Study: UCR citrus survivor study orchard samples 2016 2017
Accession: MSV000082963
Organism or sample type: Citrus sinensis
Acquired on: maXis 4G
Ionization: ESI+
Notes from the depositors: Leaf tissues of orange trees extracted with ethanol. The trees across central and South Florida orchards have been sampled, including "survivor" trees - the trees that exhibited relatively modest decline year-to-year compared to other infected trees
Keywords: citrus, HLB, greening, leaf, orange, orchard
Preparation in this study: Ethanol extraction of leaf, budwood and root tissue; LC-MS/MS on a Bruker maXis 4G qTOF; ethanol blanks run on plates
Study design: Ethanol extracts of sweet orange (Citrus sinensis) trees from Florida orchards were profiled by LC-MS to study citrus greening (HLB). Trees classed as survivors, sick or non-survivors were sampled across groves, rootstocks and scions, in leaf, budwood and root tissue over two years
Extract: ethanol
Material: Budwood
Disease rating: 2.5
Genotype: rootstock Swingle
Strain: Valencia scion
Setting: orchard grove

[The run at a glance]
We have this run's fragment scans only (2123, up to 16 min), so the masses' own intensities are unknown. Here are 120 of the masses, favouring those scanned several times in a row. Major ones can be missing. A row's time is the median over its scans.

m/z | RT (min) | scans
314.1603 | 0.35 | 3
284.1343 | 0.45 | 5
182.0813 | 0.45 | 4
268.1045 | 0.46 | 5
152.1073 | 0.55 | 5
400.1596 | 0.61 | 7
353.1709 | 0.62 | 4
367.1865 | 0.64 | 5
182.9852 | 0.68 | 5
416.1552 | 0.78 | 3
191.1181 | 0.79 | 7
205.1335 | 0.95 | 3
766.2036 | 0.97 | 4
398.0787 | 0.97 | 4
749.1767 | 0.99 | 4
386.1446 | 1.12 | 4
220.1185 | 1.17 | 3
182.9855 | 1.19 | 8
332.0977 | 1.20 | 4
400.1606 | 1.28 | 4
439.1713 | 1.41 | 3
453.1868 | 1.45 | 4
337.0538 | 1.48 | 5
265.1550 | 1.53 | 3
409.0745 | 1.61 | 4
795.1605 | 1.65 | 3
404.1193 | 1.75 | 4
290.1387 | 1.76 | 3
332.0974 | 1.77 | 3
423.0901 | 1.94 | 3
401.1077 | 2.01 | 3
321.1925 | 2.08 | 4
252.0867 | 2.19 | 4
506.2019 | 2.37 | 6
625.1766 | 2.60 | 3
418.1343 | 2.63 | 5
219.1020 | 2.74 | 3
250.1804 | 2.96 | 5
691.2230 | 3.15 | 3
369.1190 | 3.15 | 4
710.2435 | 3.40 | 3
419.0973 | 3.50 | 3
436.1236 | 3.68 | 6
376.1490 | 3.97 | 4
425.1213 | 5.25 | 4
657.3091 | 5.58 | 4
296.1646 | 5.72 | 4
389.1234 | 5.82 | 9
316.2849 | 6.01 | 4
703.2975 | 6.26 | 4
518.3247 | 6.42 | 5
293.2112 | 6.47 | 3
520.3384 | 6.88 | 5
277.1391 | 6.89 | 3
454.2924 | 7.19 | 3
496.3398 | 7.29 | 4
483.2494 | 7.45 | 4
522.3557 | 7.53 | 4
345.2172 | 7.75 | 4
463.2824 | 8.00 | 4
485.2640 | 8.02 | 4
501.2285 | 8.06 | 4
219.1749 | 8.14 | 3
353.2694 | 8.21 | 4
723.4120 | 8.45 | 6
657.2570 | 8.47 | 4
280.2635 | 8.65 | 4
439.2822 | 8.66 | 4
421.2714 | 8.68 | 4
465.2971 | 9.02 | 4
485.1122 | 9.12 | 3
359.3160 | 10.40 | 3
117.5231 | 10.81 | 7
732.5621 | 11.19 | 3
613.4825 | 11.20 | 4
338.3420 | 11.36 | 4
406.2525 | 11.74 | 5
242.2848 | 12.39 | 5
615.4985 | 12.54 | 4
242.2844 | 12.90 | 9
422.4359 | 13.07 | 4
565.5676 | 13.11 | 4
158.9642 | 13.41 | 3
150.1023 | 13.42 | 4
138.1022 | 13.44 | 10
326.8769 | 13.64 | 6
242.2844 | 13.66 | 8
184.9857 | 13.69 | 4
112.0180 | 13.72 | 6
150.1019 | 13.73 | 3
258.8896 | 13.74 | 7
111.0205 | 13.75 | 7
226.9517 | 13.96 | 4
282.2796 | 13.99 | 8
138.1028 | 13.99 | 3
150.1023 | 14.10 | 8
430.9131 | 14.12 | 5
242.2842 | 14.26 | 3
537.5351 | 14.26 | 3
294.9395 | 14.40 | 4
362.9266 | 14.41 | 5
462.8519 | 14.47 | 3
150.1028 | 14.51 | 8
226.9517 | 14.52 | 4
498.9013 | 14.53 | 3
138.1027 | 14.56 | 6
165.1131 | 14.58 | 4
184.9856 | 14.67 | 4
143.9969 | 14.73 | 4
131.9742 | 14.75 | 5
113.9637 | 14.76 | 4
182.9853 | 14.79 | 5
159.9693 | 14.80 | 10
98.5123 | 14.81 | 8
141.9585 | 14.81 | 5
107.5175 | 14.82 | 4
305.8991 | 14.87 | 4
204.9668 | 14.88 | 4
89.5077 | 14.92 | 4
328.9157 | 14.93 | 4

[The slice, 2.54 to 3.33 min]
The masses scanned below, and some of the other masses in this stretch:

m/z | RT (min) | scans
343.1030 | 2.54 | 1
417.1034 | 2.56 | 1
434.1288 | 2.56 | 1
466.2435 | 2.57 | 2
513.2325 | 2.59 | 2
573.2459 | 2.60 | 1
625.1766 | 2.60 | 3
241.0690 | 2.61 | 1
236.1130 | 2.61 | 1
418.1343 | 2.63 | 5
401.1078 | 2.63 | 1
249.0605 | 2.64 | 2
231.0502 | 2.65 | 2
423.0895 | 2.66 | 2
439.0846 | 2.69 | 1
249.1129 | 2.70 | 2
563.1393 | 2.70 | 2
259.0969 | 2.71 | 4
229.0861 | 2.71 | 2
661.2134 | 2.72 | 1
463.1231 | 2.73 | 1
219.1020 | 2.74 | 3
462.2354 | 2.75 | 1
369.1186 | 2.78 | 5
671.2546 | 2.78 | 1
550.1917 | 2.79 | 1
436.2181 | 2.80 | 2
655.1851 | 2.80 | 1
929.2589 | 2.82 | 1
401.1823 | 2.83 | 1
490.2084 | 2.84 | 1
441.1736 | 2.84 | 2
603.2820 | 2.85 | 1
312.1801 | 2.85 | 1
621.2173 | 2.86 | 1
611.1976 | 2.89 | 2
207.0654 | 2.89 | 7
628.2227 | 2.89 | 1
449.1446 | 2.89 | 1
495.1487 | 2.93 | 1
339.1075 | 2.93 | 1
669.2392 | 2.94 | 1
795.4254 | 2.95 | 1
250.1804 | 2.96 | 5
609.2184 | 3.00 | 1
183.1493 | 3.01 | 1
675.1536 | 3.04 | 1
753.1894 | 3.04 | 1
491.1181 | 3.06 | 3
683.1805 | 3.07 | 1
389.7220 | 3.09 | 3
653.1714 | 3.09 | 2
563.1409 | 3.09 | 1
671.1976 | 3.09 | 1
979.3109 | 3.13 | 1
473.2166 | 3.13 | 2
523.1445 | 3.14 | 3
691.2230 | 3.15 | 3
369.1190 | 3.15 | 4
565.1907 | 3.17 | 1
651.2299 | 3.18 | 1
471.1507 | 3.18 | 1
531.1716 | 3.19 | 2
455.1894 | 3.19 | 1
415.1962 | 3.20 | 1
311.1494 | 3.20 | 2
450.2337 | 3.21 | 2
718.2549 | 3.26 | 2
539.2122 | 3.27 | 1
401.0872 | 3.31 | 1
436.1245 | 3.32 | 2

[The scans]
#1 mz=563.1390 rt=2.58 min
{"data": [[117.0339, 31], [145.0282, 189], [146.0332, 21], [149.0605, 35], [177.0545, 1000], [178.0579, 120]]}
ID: Best ion formula, uncertain: C26H27O14+. Estimated probability 0.82.
Chance of each structure for C26H26O14 [M+H]+:
COc1cc(C=CC(=O)OC(C(=O)O)C(O)C(OC(=O)C=Cc2ccc(O)c(OC)c2)C(O)C(=O)O)ccc1O 0.26
COc1cc(C=CC(=O)OC(C(=O)O)C(O)C(O)C(OC(=O)C=Cc2ccc(O)c(OC)c2)C(=O)O)ccc1O (in silico) 0.09
something else 0.65
Peak formulas, by exact mass:
m/z 145.0282 C9H5O2+
m/z 177.0545 C10H9O3+

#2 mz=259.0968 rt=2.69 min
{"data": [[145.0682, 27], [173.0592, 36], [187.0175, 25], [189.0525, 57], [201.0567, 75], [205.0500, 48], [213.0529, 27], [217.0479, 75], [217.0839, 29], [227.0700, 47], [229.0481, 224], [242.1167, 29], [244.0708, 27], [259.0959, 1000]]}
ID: The ion is C15H15O4+. Estimated probability 0.99.
Chance of each structure for C15H14O4 [M+H]+:
5-Methoxyseselin, COc1cc2c(c3oc(=O)ccc13)C=CC(C)(C)O2 0.24
Alloxanthoxyletin, COc1cc2oc(=O)ccc2c2c1C=CC(C)(C)O2 0.14
Xanthoxyletin, COc1c2c(cc3oc(=O)ccc13)OC(C)(C)C=C2 0.07
4-methoxy-8,8-dimethylpyrano[2,3-f]chromen-2-one, COc1cc(=O)oc2c3c(ccc12)OC(C)(C)C=C3 0.06
something else 0.49
Peak formulas, by exact mass:
m/z 173.0592 C11H9O2+ (C4H6O2 lost)
m/z 201.0567 C12H9O3+ (C3H6O lost)
m/z 205.0500 C11H9O4+ (C4H6 lost)
m/z 227.0700 C14H11O3+ (CH4O lost)
m/z 229.0481 C13H9O4+ (C2H6 lost)
m/z 259.0959 C15H15O4+ (precursor)

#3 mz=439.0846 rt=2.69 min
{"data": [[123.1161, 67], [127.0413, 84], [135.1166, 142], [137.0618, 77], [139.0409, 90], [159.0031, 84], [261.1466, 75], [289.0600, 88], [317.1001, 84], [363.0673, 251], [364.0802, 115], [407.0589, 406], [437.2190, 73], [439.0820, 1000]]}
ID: Ion C17H20NaO12+, likely [M+Na]+ of C17H20O12; structure open. This scan alone may not settle the call. Estimated probability 0.88.
Peak formulas, by exact mass:
m/z 135.1166 C10H15+
m/z 317.1001 C15H18NaO6+
m/z 363.0673 C15H16NaO9+ (C2H4O3 lost)
m/z 407.0589 C16H16NaO11+ (CH4O lost)
m/z 439.0820 C17H20NaO12+ (precursor)

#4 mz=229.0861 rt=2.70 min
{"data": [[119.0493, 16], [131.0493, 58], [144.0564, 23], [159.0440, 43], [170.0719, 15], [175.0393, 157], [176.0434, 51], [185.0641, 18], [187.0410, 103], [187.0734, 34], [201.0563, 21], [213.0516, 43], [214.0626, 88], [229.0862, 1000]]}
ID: Ion C14H13O3+, likely [M+H]+ of C14H12O3; structure open. Estimated probability 0.93.
Chance of each structure for C14H12O3 [M+H]+:
Seselin, CC1(C)C=Cc2c(ccc3ccc(=O)oc23)O1 0.19
Xanthyletin, CC1(C)C=Cc2cc3ccc(=O)oc3cc2O1 0.11
something else 0.70
Peak formulas, by exact mass:
m/z 119.0493 C8H7O+
m/z 131.0493 C9H7O+ (C5H6O2 lost)
m/z 159.0440 C10H7O2+ (C4H6O lost)
m/z 175.0393 C10H7O3+ (C4H6 lost)
m/z 201.0563 C12H9O3+ (C2H4 lost)
m/z 229.0862 C14H13O3+ (precursor)

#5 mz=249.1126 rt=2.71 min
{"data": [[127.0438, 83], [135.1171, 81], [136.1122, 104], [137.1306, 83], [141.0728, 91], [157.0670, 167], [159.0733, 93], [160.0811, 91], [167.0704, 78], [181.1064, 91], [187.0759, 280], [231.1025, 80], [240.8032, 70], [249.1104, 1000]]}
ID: Best ion formula, uncertain: C14H17O4+.

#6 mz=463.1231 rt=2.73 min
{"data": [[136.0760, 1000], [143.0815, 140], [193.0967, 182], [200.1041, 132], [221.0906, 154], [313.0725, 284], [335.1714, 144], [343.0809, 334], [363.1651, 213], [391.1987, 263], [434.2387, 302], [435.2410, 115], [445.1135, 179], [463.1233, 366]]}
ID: Best ion formula, uncertain: C22H23O11+. This scan alone may not settle the call. Much of the strong signal is not assigned to this ion.

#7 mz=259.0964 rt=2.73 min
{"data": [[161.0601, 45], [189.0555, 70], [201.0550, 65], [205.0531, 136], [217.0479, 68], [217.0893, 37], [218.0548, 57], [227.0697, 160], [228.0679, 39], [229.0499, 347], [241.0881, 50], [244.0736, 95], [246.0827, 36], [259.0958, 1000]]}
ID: Ion C15H15O4+, likely [M+H]+ of C15H14O4; structure open. Estimated probability 0.85.
Chance of each structure for C15H14O4 [M+H]+:
Xanthoxyletin, COc1c2c(cc3oc(=O)ccc13)OC(C)(C)C=C2 0.24
5-Methoxyseselin, COc1cc2c(c3oc(=O)ccc13)C=CC(C)(C)O2 0.07
something else 0.69
Peak formulas, by exact mass:
m/z 161.0601 C10H9O2+ (C5H6O2 lost)
m/z 189.0555 C11H9O3+ (C4H6O lost)
m/z 201.0550 C12H9O3+ (C3H6O lost)
m/z 227.0697 C14H11O3+ (CH4O lost)
m/z 229.0499 C13H9O4+ (C2H6 lost)
m/z 241.0881 C15H13O3+ (H2O lost)
m/z 259.0958 C15H15O4+ (precursor)

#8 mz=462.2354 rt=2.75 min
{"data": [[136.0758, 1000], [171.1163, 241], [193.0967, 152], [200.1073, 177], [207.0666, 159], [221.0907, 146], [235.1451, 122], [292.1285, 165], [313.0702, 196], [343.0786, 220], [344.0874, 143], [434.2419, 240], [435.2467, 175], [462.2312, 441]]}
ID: Ion C22H32N5O6+, likely [M+H]+ of C22H31N5O6; structure open. This scan alone may not settle the call. Estimated probability 0.90.
Peak formulas, by exact mass:
m/z 136.0758 C8H10NO+
m/z 171.1163 C13H15+
m/z 193.0967 C10H13N2O2+
m/z 200.1073 C13H14NO+
m/z 235.1451 C13H19N2O2+
m/z 292.1285 C14H18N3O4+
m/z 434.2419 C21H32N5O5+ (CO lost)
m/z 462.2312 C22H32N5O6+ (precursor)

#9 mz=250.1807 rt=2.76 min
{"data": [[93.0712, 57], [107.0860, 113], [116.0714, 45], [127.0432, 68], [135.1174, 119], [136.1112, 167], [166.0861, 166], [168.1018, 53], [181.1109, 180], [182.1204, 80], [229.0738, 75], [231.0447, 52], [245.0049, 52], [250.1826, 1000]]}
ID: Ion C15H24NO2+, likely [M+H]+ of C15H23NO2; structure open.

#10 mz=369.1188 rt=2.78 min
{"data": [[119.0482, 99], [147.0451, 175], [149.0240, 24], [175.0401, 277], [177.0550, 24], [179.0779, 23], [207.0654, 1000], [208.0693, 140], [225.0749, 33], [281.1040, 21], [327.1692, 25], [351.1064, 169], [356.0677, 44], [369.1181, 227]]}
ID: The ion is C17H21O9+. Estimated probability 1.00. Class: Cinnamic acids and derivatives.
Peak formulas, by exact mass:
m/z 119.0482 C8H7O+
m/z 147.0451 C9H7O2+
m/z 175.0401 C10H7O3+
m/z 207.0654 C11H11O4+
m/z 351.1064 C17H19O8+ (H2O lost)
m/z 369.1181 C17H21O9+ (precursor)

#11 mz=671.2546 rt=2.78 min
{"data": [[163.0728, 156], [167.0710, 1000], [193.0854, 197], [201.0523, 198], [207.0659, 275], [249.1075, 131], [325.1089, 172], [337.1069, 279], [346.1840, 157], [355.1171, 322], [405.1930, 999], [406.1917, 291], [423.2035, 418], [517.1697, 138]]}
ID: Best ion formula, uncertain: C31H43O16+. This scan alone may not settle the call. Estimated probability 0.69.
Peak formulas, by exact mass:
m/z 167.0710 C9H11O3+
m/z 193.0854 C11H13O3+
m/z 207.0659 C11H11O4+
m/z 325.1089 C19H17O5+
m/z 337.1069 C20H17O5+
m/z 355.1171 C20H19O6+
m/z 405.1930 C22H29O7+
m/z 423.2035 C22H31O8+

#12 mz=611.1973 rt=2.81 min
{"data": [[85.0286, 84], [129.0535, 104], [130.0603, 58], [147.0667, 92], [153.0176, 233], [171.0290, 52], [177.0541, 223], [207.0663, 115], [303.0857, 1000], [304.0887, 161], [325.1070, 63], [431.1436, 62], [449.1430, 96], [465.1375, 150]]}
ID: [M+H]+ of C28H34O15; a weak lead is Hesperidin, COc1ccc(C2CC(=O)c3c(O)cc(OC4OC(COC5OC(C)C(O)C(O)C5O)C(O)C(O)C4O)cc3O2)cc1O or something close to it. Estimated probability 0.63. Class: Flavonoids.
Peak formulas, by exact mass:
m/z 85.0286 C4H5O2+
m/z 129.0535 C6H9O3+
m/z 147.0667 C6H11O4+
m/z 153.0176 C7H5O4+
m/z 171.0290 C7H7O5+
m/z 177.0541 C10H9O3+
m/z 207.0663 C11H11O4+
m/z 303.0857 C16H15O6+
m/z 325.1070 C19H17O5+
m/z 431.1436 C15H27O14+
m/z 449.1430 C22H25O10+
m/z 465.1375 C22H25O11+

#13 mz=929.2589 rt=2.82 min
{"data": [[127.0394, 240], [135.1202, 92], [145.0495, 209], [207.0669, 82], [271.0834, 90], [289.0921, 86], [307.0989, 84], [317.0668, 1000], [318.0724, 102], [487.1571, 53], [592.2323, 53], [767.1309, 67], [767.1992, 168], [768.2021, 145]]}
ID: Best ion formula, uncertain: C40H49O25+. Estimated probability 0.58.
Peak formulas, by exact mass:
m/z 127.0394 C6H7O3+
m/z 145.0495 C6H9O4+
m/z 207.0669 C11H11O4+
m/z 271.0834 C12H15O7+
m/z 289.0921 C12H17O8+
m/z 307.0989 C19H15O4+
m/z 317.0668 C16H13O7+
m/z 767.1309 C32H31O22+
m/z 767.1992 C34H39O20+

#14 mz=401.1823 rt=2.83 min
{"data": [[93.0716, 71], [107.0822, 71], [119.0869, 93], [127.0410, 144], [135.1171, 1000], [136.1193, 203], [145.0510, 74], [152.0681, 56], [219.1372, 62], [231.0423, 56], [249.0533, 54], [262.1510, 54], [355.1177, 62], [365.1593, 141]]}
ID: Best ion formula, uncertain: C19H29O9+. May be an in-source fragment. Estimated probability 0.73.
Peak formulas, by exact mass:
m/z 119.0869 C9H11+
m/z 135.1171 C10H15+
m/z 145.0510 C6H9O4+
m/z 219.1372 C14H19O2+
m/z 365.1593 C19H25O7+ (2 H2O lost)

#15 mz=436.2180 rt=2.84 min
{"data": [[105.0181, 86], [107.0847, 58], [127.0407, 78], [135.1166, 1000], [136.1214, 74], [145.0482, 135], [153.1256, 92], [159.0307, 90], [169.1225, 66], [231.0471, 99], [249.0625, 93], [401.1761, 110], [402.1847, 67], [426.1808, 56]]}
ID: Ion C19H34NO10+, likely [M+NH4]+ of C19H30O10; structure open. Estimated probability 0.75.
Peak formulas, by exact mass:
m/z 105.0181 C3H5O4+
m/z 107.0847 C8H11+
m/z 135.1166 C10H15+
m/z 169.1225 C10H17O2+
m/z 249.0625 C9H13O8+

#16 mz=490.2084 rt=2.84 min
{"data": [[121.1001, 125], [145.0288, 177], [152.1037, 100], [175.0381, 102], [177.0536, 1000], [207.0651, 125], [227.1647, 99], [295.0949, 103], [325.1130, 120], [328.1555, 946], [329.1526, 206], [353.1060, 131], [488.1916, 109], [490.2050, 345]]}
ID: Best ion formula, uncertain: C25H32NO9+. Estimated probability 0.60.
Chance of each structure for C25H31NO9 [M+H]+:
COc1cc(C=CC(=O)NCCCc2ccc(O)cc2)ccc1OC1OC(CO)C(O)C(O)C1O (in silico) 0.08
COc1cc(C=CC(=O)NCCCc2ccc(OC3OC(CO)C(O)C(O)C3O)cc2)ccc1O (in silico) 0.04
something else 0.88
Peak formulas, by exact mass:
m/z 121.1001 C9H13+
m/z 145.0288 C9H5O2+
m/z 175.0381 C10H7O3+
m/z 177.0536 C10H9O3+
m/z 207.0651 C11H11O4+
m/z 227.1647 C13H23O3+
m/z 295.0949 C18H15O4+
m/z 328.1555 C19H22NO4+
m/z 329.1526 C23H21O2+
m/z 490.2050 C25H32NO9+ (precursor)

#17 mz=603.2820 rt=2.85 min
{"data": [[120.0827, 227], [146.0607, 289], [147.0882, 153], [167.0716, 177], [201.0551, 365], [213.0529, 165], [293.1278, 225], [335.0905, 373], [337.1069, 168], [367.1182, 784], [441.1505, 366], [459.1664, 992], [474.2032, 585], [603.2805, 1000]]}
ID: Best ion formula, uncertain: C33H39N4O7+. This scan alone may not settle the call. Estimated probability 0.78.
Peak formulas, by exact mass:
m/z 146.0607 C9H8NO+
m/z 147.0882 C4H11N4O2+
m/z 167.0716 C9H11O3+
m/z 201.0551 C12H9O3+
m/z 293.1278 C18H17N2O2+
m/z 441.1505 C31H21O3+
m/z 459.1664 C25H23N4O5+
m/z 603.2805 C33H39N4O7+ (precursor)

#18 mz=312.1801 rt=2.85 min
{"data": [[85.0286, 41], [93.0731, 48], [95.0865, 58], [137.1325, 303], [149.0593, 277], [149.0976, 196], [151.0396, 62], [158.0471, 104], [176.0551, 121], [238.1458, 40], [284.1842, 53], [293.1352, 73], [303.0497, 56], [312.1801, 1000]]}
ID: Best ion formula, uncertain: C16H26NO5+. Estimated probability 0.79.
Peak formulas, by exact mass:
m/z 85.0286 C4H5O2+
m/z 95.0865 C7H11+
m/z 137.1325 C10H17+
m/z 149.0593 C9H9O2+
m/z 149.0976 C10H13O+
m/z 151.0396 C8H7O3+
m/z 176.0551 C6H10NO5+
m/z 238.1458 C13H20NO3+ (C3H6O2 lost)
m/z 284.1842 C15H26NO4+ (CO lost)
m/z 312.1801 C16H26NO5+ (precursor)

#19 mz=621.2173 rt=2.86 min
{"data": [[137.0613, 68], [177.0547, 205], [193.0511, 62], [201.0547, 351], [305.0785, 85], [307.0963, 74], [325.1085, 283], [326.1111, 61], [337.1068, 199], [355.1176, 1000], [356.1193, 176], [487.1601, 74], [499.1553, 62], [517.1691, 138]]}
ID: [M+H]+ of C30H36O14; a weak lead is COc1cc(C2Oc3c(OC)cc(C=CC(=O)OCC4OC(OC(C)(C)C(=O)O)C(O)C(O)C4O)cc3C2CO)ccc1O or something close to it. Estimated probability 0.57. Class: 2-arylbenzofuran flavonoids.
Peak formulas, by exact mass:
m/z 137.0613 C8H9O2+
m/z 177.0547 C10H9O3+
m/z 193.0511 C10H9O4+
m/z 201.0547 C12H9O3+
m/z 307.0963 C19H15O4+
m/z 325.1085 C19H17O5+
m/z 337.1068 C20H17O5+
m/z 355.1176 C20H19O6+
m/z 487.1601 C25H27O10+
m/z 517.1691 C26H29O11+

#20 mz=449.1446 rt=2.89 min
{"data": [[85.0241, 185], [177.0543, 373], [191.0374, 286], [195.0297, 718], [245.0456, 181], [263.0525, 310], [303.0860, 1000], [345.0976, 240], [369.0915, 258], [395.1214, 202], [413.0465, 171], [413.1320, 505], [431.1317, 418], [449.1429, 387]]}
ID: Best ion formula, uncertain: C22H25O10+. Estimated probability 0.60.
Chance of each structure for C22H24O10 [M+H]+:
COc1cc(C2CC(=O)c3c(cc(O)cc3OC3OC(C)C(O)C(O)C3O)O2)ccc1O 0.06
COc1ccc(C2CC(=O)c3c(O)cc(OC4OC(C)C(O)C(O)C4O)cc3O2)cc1O 0.04
something else 0.90
Peak formulas, by exact mass:
m/z 177.0543 C10H9O3+
m/z 195.0297 C9H7O5+
m/z 245.0456 C13H9O5+
m/z 303.0860 C16H15O6+
m/z 345.0976 C18H17O7+
m/z 431.1317 C22H23O9+ (H2O lost)
m/z 449.1429 C22H25O10+ (precursor)

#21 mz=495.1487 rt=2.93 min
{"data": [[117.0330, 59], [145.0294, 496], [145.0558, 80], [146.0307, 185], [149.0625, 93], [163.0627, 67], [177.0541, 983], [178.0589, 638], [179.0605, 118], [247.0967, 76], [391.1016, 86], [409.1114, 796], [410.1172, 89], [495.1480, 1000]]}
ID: Best ion formula, uncertain: C21H28NaO12+. This scan alone may not settle the call. Estimated probability 0.69.
Chance of each structure for C21H28O12 [M+Na]+:
COc1cc(C=CC(=O)OCC2OC(OC(C)(C)C(=O)O)C(O)C(O)C2O)cc(OC)c1O 0.24
something else 0.76
Peak formulas, by exact mass:
m/z 117.0330 C8H5O+
m/z 145.0294 C9H5O2+
m/z 495.1480 C21H28NaO12+ (precursor)

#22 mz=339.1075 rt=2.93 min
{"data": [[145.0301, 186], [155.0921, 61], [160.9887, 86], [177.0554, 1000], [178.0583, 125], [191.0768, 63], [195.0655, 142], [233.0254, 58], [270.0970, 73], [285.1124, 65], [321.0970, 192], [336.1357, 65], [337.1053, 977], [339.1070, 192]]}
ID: Ion C16H19O8+, likely [M+H]+ of C16H18O8; structure open. Estimated probability 0.87.
Peak formulas, by exact mass:
m/z 177.0554 C10H9O3+
m/z 195.0655 C10H11O4+
m/z 321.0970 C16H17O7+ (H2O lost)
m/z 339.1070 C16H19O8+ (precursor)

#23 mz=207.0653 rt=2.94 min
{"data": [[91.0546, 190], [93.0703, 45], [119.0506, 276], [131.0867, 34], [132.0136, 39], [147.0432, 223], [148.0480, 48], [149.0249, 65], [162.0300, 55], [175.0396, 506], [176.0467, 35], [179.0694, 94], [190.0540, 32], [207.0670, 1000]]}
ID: The ion is C11H11O4+. Estimated probability 1.00. Class: Cinnamic acids and derivatives. May be an in-source fragment.
Peak formulas, by exact mass:
m/z 91.0546 C7H7+
m/z 93.0703 C7H9+
m/z 119.0506 C8H7O+ (C3H4O3 lost)
m/z 147.0432 C9H7O2+ (C2H4O2 lost)
m/z 149.0249 C8H5O3+ (C3H6O lost)
m/z 175.0396 C10H7O3+ (CH4O lost)
m/z 179.0694 C10H11O3+ (CO lost)
m/z 207.0670 C11H11O4+ (precursor)

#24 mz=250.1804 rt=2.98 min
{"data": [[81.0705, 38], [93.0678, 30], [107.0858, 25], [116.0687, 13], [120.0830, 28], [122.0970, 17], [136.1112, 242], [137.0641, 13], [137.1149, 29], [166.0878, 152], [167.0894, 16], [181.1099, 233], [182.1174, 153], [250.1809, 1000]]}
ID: Ion C15H24NO2+, likely [M+H]+ of C15H23NO2; structure open. Estimated probability 0.96.
Peak formulas, by exact mass:
m/z 81.0705 C6H9+
m/z 107.0858 C8H11+
m/z 122.0970 C8H12N+
m/z 136.1112 C9H14N+
m/z 166.0878 C9H12NO2+ (C6H12 lost)
m/z 182.1174 C10H16NO2+ (C5H8 lost)
m/z 250.1809 C15H24NO2+ (precursor)

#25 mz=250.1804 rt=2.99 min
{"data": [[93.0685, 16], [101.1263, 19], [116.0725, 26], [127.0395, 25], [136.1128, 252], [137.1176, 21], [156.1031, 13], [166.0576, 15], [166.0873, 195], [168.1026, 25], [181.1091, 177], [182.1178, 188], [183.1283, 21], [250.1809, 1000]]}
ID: Ion C15H24NO2+, likely [M+H]+ of C15H23NO2; structure open. Estimated probability 0.95.
Peak formulas, by exact mass:
m/z 136.1128 C9H14N+
m/z 156.1031 C8H14NO2+ (C7H10 lost)
m/z 166.0873 C9H12NO2+ (C6H12 lost)
m/z 168.1026 C9H14NO2+ (C6H10 lost)
m/z 182.1178 C10H16NO2+ (C5H8 lost)
m/z 250.1809 C15H24NO2+ (precursor)

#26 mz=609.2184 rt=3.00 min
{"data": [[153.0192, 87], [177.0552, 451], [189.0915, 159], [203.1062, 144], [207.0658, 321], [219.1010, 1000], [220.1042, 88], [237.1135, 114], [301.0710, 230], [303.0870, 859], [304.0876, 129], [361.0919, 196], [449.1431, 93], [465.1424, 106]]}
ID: Ion C29H37O14+, likely [M+H]+ of C29H36O14; structure open. This scan alone may not settle the call. Estimated probability 0.76.
Peak formulas, by exact mass:
m/z 153.0192 C7H5O4+
m/z 177.0552 C10H9O3+
m/z 189.0915 C12H13O2+
m/z 203.1062 C13H15O2+
m/z 207.0658 C11H11O4+
m/z 219.1010 C13H15O3+
m/z 237.1135 C13H17O4+
m/z 301.0710 C16H13O6+
m/z 303.0870 C16H15O6+
m/z 361.0919 C18H17O8+
m/z 449.1431 C22H25O10+
m/z 465.1424 C22H25O11+

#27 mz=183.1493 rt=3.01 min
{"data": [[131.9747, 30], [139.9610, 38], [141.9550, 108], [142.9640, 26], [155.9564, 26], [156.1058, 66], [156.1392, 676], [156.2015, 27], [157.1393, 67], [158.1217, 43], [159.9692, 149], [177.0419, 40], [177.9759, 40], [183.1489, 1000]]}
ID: Ion C10H19N2O+, likely [M+H]+ of C10H18N2O; structure open. This scan alone may not settle the call. Estimated probability 0.91.
Peak formulas, by exact mass:
m/z 156.1392 C9H18NO+ (HCN lost)
m/z 183.1489 C10H19N2O+ (precursor)

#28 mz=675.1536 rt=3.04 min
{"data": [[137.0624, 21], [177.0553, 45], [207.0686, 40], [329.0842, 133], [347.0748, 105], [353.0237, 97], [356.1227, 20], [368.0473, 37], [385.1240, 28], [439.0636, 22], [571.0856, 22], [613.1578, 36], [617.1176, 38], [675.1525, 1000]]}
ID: [M+Na]+ of C29H32O17; a weak lead is COc1cc(-c2oc3c(OC)c(O)cc(O)c3c(=O)c2OC2OC(COC(=O)CC(C)(O)CC(=O)O)C(O)C(O)C2O)ccc1O or something close to it. Estimated probability 0.51.
Chance of each structure for C29H32O17 [M+Na]+:
COc1cc(-c2oc3c(OC)c(O)cc(O)c3c(=O)c2OC2OC(COC(=O)CC(C)(O)CC(=O)O)C(O)C(O)C2O)ccc1O 0.39
something else 0.61
Peak formulas, by exact mass:
m/z 177.0553 C10H9O3+
m/z 613.1578 C28H30NaO14+ (CH2O3 lost)
m/z 675.1525 C29H32NaO17+ (precursor)

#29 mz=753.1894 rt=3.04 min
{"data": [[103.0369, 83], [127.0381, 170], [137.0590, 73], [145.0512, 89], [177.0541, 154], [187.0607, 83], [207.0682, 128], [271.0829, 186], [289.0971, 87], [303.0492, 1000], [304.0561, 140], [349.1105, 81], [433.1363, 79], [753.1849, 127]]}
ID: Best ion formula, uncertain: C33H37O20+. Estimated probability 0.58.
Peak formulas, by exact mass:
m/z 127.0381 C6H7O3+
m/z 137.0590 C8H9O2+
m/z 145.0512 C6H9O4+
m/z 177.0541 C10H9O3+
m/z 187.0607 C8H11O5+
m/z 271.0829 C12H15O7+
m/z 303.0492 C15H11O7+
m/z 433.1363 C18H25O12+
m/z 753.1849 C33H37O20+ (precursor)

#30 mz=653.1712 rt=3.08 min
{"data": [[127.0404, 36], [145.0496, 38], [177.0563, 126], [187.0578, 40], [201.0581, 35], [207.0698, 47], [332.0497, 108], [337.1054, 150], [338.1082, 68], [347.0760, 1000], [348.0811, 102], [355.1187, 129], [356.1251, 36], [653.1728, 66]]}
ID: Appears at about the same time as scan 28, and the two masses fit one molecule, C29H32O17, as [M+Na]+ there and [M+H]+ here. The ion is then C29H33O17+.
Chance of each structure for C29H32O17 [M+H]+:
COc1cc(-c2oc3c(OC)c(O)cc(O)c3c(=O)c2OC2OC(COC(=O)CC(C)(O)CC(=O)O)C(O)C(O)C2O)ccc1O 0.14
something else 0.86
Peak formulas, by exact mass:
m/z 177.0563 C10H9O3+
m/z 337.1054 C20H17O5+
m/z 347.0760 C17H15O8+
m/z 355.1187 C20H19O6+
m/z 653.1728 C29H33O17+ (precursor)

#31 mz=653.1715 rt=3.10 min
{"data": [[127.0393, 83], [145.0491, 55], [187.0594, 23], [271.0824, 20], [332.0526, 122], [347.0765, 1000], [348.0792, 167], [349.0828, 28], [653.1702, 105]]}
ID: Elutes with scan 28, and the two masses fit one molecule, C29H32O17, as [M+Na]+ there and [M+H]+ here. That would make the ion C29H33O17+.
Peak formulas, by exact mass:
m/z 127.0393 C6H7O3+
m/z 145.0491 C6H9O4+
m/z 347.0765 C17H15O8+
m/z 653.1702 C29H33O17+ (precursor)

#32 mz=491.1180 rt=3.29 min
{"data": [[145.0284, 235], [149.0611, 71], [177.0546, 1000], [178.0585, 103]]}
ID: The ion is C23H23O12+. Estimated probability 0.98.
Peak formulas, by exact mass:
m/z 145.0284 C9H5O2+
m/z 149.0611 C9H9O2+
m/z 177.0546 C10H9O3+

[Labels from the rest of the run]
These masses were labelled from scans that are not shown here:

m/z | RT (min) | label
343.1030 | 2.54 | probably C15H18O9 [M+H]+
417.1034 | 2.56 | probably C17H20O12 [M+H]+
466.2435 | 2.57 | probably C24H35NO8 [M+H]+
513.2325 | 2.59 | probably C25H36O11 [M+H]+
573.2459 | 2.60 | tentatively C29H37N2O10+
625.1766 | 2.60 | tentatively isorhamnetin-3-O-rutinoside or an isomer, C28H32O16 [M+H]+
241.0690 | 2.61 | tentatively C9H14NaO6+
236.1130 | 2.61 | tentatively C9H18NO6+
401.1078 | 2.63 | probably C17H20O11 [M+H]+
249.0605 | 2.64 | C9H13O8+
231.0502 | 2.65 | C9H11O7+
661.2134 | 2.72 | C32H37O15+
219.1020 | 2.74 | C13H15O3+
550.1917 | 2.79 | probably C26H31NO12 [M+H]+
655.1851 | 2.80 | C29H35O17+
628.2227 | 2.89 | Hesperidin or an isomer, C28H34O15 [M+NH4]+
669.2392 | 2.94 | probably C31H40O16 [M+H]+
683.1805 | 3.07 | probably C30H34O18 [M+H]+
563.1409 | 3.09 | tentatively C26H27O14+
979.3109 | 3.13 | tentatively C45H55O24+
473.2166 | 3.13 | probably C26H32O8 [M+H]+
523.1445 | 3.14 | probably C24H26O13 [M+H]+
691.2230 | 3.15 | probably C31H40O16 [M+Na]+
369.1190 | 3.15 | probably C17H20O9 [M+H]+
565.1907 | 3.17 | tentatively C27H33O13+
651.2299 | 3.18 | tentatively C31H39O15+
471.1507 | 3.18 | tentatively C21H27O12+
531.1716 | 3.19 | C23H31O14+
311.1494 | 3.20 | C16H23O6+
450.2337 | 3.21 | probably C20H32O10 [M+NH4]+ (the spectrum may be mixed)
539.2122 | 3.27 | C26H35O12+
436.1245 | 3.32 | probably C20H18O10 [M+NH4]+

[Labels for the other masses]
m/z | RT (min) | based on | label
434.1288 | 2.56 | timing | probably [M+NH4]+ of the molecule that gives 417.1034 (C17H20O12)
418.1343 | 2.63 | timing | probably [M+NH4]+ of the molecule that gives 401.1078 (C17H20O11)
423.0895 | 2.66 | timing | probably [M+Na]+ of the molecule that gives 401.1078 (C17H20O11)
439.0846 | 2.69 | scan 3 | probably C17H20O12 [M+Na]+
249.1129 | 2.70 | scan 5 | tentatively C14H17O4+
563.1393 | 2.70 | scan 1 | tentatively C26H27O14+
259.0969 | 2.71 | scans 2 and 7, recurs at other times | probably C15H14O4 [M+H]+ (perhaps background, or a peak's tail)
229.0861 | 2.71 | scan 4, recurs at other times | probably C14H12O3 [M+H]+ (perhaps background, or a peak's tail)
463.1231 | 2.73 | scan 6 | tentatively C22H23O11+ (the spectrum may be mixed)
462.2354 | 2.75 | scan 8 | probably C22H31N5O6 [M+H]+
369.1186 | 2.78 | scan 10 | C17H21O9+
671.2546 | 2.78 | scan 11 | tentatively C31H43O16+
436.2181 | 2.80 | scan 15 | probably C19H30O10 [M+NH4]+
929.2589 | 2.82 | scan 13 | tentatively C40H49O25+
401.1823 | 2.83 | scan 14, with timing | probably [M+H-H2O]+ of the molecule that gives 436.2181 (C19H30O10)
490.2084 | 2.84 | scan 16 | tentatively C25H32NO9+
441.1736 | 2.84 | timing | probably [M+Na]+ of the molecule that gives 436.2181 (C19H30O10)
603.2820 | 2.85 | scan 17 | tentatively C33H39N4O7+
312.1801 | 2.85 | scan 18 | tentatively C16H26NO5+
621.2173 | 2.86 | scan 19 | tentatively COc1cc(C2Oc3c(OC)cc(C=CC(=O)OCC4OC(OC(C)(C)C(=O)O)C(O)C(O)C4O)cc3C2CO)ccc1O or an isomer, C30H36O14 [M+H]+
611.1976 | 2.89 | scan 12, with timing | probably [M+H]+ of the molecule that gives 628.2227 (Hesperidin or an isomer)
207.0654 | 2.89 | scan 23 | C11H11O4+
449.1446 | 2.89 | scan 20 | tentatively C22H25O10+
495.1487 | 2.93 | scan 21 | tentatively C21H28NaO12+
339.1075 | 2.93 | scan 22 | probably C16H18O8 [M+H]+
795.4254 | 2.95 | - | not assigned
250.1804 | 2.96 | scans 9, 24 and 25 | probably C15H23NO2 [M+H]+
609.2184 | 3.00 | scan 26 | probably C29H36O14 [M+H]+
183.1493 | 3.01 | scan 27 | probably C10H18N2O [M+H]+
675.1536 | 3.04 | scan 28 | tentatively COc1cc(-c2oc3c(OC)c(O)cc(O)c3c(=O)c2OC2OC(COC(=O)CC(C)(O)CC(=O)O)C(O)C(O)C2O)ccc1O or an isomer, C29H32O17 [M+Na]+
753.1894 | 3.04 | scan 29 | tentatively C33H37O20+
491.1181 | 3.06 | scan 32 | C23H23O12+
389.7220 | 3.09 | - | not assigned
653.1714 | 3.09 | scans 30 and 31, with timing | probably [M+H]+ of the molecule that gives 675.1536 (C29H32O17)
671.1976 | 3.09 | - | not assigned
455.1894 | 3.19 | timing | probably [M+Na]+ of the molecule that gives 450.2337 (C20H32O10)
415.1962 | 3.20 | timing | probably [M+H-H2O]+ of the molecule that gives 450.2337 (C20H32O10)
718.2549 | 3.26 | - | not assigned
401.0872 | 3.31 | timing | probably [M+H-H2O]+ of the molecule that gives 436.1245 (C20H18O10)

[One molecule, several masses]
- At 2.56 min, 2 masses probably come from one molecule, C17H20O12: 417.1034 [M+H]+ and 434.1288 [M+NH4]+.
- At 2.63 min, 3 masses probably come from one molecule, C17H20O11: 401.1078 [M+H]+, 423.0895 [M+Na]+ and 418.1343 [M+NH4]+.
- At 2.80 min, 3 masses probably come from one molecule, C19H30O10: 436.2181 [M+NH4]+, 441.1736 [M+Na]+ and 401.1823 [M+H-H2O]+.
- At 2.89 min, 2 masses probably come from one molecule, Hesperidin or an isomer (C28H34O15): 628.2227 [M+NH4]+ and 611.1976 [M+H]+.
- At 3.04 min, 2 masses probably come from one molecule, tentatively COc1cc(-c2oc3c(OC)c(O)cc(O)c3c(=O)c2OC2OC(COC(=O)CC(C)(O)CC(=O)O)C(O)C(O)C2O)ccc1O or an isomer (C29H32O17): 675.1536 [M+Na]+ and 653.1714 [M+H]+.
- At 3.21 min, 3 masses probably come from one molecule, C20H32O10: 450.2337 [M+NH4]+, 455.1894 [M+Na]+ and 415.1962 [M+H-H2O]+.
- At 3.32 min, 2 masses probably come from one molecule, C20H18O10: 436.1245 [M+NH4]+ and 401.0872 [M+H-H2O]+.